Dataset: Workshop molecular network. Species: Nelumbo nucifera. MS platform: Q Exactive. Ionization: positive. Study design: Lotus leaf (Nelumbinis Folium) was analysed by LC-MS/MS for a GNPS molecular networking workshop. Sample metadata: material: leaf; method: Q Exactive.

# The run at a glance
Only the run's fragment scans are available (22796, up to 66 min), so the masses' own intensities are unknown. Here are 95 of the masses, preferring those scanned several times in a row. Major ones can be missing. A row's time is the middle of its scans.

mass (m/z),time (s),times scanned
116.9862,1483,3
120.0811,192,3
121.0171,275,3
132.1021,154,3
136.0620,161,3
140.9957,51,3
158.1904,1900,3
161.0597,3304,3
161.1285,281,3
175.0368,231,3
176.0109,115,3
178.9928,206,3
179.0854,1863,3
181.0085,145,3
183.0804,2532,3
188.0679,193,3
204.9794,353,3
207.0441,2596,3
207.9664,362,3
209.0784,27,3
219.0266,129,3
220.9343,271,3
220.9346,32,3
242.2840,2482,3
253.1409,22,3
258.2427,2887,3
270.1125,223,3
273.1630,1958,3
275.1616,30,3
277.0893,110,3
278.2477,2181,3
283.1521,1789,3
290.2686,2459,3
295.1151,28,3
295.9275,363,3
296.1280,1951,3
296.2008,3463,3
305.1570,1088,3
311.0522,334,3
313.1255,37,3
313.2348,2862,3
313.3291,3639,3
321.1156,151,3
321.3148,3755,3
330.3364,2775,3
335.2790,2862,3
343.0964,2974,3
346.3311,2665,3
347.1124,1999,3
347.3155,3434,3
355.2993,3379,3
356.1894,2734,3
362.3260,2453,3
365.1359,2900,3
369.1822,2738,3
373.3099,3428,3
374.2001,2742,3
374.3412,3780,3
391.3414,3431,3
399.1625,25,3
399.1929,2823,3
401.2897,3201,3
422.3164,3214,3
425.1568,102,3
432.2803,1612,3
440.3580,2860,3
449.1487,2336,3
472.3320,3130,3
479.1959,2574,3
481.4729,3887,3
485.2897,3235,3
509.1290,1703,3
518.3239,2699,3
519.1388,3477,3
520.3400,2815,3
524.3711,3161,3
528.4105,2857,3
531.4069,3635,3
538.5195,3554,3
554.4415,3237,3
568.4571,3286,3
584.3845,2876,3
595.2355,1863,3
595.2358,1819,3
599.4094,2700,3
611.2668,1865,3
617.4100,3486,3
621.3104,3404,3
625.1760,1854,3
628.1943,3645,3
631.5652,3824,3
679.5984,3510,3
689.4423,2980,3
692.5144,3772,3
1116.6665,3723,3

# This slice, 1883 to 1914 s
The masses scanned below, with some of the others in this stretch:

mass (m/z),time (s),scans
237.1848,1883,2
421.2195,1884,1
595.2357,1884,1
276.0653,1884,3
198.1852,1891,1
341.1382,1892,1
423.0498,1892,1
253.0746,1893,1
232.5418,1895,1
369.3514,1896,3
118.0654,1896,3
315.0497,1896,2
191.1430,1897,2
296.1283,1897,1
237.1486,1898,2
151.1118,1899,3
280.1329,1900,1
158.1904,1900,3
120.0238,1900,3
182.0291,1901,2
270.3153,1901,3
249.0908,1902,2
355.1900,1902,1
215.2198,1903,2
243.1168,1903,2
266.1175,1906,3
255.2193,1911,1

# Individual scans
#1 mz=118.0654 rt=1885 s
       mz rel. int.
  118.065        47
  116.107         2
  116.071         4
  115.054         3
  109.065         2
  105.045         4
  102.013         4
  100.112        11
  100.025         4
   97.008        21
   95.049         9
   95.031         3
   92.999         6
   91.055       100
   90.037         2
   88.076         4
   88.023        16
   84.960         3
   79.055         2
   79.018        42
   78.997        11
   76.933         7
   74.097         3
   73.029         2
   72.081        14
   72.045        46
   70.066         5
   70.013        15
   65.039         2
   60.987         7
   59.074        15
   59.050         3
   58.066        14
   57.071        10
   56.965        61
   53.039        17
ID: The ion is C8H8N+.

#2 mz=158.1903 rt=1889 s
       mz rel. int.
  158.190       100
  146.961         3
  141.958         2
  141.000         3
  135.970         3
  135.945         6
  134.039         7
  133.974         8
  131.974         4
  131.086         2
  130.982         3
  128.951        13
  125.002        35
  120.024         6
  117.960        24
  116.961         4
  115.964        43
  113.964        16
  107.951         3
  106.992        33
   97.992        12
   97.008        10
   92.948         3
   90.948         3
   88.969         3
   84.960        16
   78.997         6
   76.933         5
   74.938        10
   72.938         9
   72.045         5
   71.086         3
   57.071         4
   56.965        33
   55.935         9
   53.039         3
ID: Tentative composition C10H24N+. Much of the strong signal is not assigned to this ion.

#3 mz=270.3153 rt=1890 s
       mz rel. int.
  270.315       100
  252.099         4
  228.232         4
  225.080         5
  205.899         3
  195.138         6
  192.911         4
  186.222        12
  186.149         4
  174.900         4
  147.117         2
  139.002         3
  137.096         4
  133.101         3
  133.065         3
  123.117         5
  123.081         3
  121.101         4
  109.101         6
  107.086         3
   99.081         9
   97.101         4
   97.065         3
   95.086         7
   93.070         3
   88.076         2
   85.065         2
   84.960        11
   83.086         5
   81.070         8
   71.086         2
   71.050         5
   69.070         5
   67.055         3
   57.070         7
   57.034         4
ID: Tentative composition C18H40N+.

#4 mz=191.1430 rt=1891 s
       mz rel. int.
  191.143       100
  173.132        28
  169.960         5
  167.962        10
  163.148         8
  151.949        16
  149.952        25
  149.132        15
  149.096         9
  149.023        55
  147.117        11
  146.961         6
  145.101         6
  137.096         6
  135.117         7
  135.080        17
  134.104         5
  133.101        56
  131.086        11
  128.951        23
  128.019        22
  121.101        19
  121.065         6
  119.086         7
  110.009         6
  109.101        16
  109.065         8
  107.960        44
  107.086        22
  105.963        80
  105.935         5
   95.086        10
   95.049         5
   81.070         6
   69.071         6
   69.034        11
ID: Tentative composition C13H19O+.

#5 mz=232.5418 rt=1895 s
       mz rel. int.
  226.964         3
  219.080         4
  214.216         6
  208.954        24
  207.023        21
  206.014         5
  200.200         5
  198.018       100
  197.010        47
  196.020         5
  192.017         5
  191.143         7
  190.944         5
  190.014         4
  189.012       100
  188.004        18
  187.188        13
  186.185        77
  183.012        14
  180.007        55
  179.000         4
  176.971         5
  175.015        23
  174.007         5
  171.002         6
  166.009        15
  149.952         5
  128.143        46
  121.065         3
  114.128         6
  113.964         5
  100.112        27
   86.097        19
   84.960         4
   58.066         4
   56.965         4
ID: No formula scored well. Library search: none.

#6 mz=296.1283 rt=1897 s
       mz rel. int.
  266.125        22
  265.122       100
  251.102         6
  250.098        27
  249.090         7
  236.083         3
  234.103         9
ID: Tentative composition C18H18NO3+.

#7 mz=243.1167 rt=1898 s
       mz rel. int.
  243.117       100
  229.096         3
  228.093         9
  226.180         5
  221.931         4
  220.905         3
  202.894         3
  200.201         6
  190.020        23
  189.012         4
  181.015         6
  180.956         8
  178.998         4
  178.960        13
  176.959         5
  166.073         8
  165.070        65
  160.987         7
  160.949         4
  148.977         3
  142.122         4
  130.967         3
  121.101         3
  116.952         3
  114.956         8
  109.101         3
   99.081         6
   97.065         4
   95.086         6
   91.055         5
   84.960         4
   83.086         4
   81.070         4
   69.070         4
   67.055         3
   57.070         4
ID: The ion is C19H15+. Confidence 0.93.
Peak assignments: 243.117 precursor | 228.093 C18H12+• | 165.070 C13H9+ | 91.055 C7H7+ | 67.055 C5H7+

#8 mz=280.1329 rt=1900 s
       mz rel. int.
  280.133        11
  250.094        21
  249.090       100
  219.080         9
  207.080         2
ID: The ion is C18H18NO2+. Confidence 1.00.
Peak assignments: 280.133 precursor | 249.090 C17H13O2+ | 219.080 C16H11O+

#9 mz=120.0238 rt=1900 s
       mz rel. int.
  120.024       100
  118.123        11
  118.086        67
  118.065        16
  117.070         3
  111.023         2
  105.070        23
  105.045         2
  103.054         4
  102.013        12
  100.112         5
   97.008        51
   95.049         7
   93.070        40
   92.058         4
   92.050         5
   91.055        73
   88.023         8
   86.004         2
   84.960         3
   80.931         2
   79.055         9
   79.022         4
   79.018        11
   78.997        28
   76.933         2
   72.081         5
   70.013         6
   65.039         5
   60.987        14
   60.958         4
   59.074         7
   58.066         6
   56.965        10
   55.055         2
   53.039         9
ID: Neutral losses: H2O to 102.013. No formula scored well. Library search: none.

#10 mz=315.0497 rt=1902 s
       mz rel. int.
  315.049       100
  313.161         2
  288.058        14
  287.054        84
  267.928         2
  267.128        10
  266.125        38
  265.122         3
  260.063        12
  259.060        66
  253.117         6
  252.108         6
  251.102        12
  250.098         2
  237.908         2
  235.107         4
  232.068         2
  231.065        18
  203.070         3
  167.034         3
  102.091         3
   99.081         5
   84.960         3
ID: Likely formula C16H10O7 ([M+H]+, ion C16H11O7+).

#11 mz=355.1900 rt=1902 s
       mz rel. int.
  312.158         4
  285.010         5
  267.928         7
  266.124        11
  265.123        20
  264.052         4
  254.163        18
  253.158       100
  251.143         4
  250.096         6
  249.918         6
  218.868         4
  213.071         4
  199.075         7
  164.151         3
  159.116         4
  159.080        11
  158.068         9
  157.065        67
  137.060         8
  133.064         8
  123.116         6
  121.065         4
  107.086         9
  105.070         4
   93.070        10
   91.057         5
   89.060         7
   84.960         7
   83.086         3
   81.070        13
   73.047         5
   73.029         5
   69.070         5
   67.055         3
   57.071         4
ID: Likely formula C22H26O4 ([M+H]+, ion C22H27O4+). Confidence 0.94.
Candidates for C22H26O4 [M+H]+, with the chance of each: 22% CC(=O)Oc1ccc2c(c1)CCC1C2=CCC2(C)C(OC(C)=O)CCC12 | 78% other
Peak assignments: 265.123 C18H17O2+ | 253.158 C18H21O+ | 199.075 C13H11O2+ | 159.080 C11H11O+ | 157.065 C11H9O+ | 137.060 C8H9O2+ | 133.064 C9H9O+ | 123.116 C9H15+ | 121.065 C8H9O+ | 107.086 C8H11+ | 105.070 C8H9+ | 93.070 C7H9+ | 81.070 C6H9+ | 73.029 C3H5O2+ | 69.070 C5H9+

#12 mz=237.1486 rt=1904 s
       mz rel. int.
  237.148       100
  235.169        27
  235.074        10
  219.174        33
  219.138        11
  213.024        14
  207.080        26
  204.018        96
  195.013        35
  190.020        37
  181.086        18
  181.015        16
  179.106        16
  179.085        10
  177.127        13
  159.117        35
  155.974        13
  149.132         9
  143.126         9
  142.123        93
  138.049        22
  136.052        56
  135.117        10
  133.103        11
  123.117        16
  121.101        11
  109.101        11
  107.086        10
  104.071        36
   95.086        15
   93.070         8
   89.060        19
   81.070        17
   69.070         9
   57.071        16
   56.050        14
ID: Tentative composition C14H21O3+. Much of the strong signal is not assigned to this ion.

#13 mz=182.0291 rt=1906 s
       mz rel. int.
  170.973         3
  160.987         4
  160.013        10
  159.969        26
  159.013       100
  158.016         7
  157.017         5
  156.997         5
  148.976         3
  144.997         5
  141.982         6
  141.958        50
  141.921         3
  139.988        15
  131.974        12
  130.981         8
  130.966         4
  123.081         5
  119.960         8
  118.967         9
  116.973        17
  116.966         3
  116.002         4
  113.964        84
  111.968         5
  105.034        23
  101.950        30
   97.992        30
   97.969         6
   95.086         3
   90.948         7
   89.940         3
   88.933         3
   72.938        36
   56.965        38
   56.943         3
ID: Reads as inorganic or metal-containing ion. Confidence 0.80.

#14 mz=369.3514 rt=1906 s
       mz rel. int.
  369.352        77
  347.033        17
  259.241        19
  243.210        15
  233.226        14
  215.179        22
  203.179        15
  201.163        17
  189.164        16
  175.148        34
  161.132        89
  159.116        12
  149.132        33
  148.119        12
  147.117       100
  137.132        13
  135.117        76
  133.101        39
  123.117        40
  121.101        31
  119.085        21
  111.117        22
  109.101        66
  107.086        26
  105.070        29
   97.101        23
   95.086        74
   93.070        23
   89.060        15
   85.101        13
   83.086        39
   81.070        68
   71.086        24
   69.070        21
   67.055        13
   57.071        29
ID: The ion is C27H45+. Confidence 1.00. Class: Steroids and steroid derivatives.
Peak assignments: 369.352 precursor | 233.226 C17H29+ | 215.179 C16H23+ | 201.163 C15H21+ | 189.164 C14H21+ | 175.148 C13H19+ | 161.132 C12H17+ | 159.116 C12H15+ | 149.132 C11H17+ | 147.117 C11H15+ | 137.132 C10H17+ | 135.117 C10H15+ | 133.101 C10H13+ | 123.117 C9H15+ | 121.101 C9H13+ | 119.085 C9H11+ | 111.117 C8H15+ | 109.101 C8H13+ | 107.086 C8H11+ | 105.070 C8H9+ | 97.101 C7H13+ | 95.086 C7H11+ | 93.070 C7H9+ | 85.101 C6H13+ | 83.086 C6H11+ | 81.070 C6H9+ | 71.086 C5H11+ | 69.070 C5H9+ | 67.055 C5H7+ | 57.071 C4H9+

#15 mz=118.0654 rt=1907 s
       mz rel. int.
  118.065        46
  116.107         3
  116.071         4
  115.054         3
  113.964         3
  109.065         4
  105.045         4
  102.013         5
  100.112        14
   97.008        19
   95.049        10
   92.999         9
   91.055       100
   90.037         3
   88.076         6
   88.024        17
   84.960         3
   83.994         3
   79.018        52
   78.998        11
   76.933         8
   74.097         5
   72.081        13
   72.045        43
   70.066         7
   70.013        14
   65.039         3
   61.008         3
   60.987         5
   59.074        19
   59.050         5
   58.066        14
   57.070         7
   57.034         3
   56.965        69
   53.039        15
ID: The ion is C8H8N+.

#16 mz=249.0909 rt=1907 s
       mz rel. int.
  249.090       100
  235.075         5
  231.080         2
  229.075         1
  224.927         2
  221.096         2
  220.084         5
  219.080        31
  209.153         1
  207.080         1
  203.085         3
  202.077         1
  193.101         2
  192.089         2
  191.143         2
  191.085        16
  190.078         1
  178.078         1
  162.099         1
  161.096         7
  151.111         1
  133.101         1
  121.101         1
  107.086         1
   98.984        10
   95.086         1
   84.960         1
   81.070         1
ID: The ion is C17H13O2+. Confidence 1.00.
Peak assignments: 249.090 precursor | 231.080 C17H11O+ | 221.096 C16H13O+ | 219.080 C16H11O+ | 203.085 C16H11+ | 193.101 C15H13+ | 191.085 C15H11+

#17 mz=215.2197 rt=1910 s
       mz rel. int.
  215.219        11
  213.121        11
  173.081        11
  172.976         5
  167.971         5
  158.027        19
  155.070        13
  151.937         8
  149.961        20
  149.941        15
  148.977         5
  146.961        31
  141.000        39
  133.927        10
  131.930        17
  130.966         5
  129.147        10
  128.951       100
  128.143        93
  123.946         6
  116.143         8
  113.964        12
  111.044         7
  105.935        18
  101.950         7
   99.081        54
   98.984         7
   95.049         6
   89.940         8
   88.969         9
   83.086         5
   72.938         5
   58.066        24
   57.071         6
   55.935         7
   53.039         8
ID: No formula scored well. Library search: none.

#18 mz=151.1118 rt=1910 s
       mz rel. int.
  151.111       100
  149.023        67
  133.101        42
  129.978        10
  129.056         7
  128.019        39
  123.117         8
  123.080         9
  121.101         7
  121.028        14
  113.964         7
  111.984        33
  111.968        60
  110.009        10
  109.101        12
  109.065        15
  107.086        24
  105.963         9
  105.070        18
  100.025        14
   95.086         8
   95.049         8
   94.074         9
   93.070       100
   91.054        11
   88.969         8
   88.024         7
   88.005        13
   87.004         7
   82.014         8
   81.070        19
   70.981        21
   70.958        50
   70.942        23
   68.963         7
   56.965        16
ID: The ion is C10H15O+.

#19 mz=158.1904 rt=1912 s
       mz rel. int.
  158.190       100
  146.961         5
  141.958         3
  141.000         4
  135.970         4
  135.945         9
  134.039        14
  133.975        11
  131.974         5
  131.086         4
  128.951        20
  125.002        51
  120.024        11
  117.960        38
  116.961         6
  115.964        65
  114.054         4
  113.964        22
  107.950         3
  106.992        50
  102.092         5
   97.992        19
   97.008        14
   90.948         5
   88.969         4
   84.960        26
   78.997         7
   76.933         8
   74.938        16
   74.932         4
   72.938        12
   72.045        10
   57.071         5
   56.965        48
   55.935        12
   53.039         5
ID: Tentative composition C10H24N+. Much of the strong signal is not assigned to this ion.

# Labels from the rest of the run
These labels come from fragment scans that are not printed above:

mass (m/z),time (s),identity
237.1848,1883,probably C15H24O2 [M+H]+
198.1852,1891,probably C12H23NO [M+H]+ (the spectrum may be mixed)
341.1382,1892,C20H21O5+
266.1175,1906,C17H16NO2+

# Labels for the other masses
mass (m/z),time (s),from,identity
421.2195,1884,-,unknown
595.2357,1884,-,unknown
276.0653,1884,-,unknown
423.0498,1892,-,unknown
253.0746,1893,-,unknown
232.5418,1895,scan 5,unknown
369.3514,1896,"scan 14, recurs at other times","C27H45+ (perhaps background, or a peak's tail)"
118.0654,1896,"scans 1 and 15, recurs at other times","probably C8H8N+ (perhaps background, or a peak's tail)"
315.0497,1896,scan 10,probably C16H10O7 [M+H]+
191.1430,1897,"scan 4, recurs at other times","tentatively C13H19O+ (perhaps background, or a peak's tail)"
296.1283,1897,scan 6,tentatively C18H18NO3+
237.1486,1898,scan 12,tentatively C14H21O3+ (the spectrum may be mixed)
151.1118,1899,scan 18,probably C10H15O+
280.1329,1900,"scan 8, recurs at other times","C18H18NO2+ (perhaps background, or a peak's tail)"
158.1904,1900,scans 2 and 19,tentatively C10H24N+ (the spectrum may be mixed)
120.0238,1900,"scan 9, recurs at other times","unknown (perhaps background, or a peak's tail)"
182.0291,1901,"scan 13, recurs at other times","probably an inorganic or metal-containing ion (perhaps background, or a peak's tail)"
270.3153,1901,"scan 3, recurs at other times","tentatively C18H40N+ (perhaps background, or a peak's tail)"
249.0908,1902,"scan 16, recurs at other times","C17H13O2+ (perhaps background, or a peak's tail)"
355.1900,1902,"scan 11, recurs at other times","probably C22H26O4 [M+H]+ (perhaps background, or a peak's tail)"
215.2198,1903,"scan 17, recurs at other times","unknown (perhaps background, or a peak's tail)"
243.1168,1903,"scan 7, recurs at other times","C19H15+ (perhaps background, or a peak's tail)"
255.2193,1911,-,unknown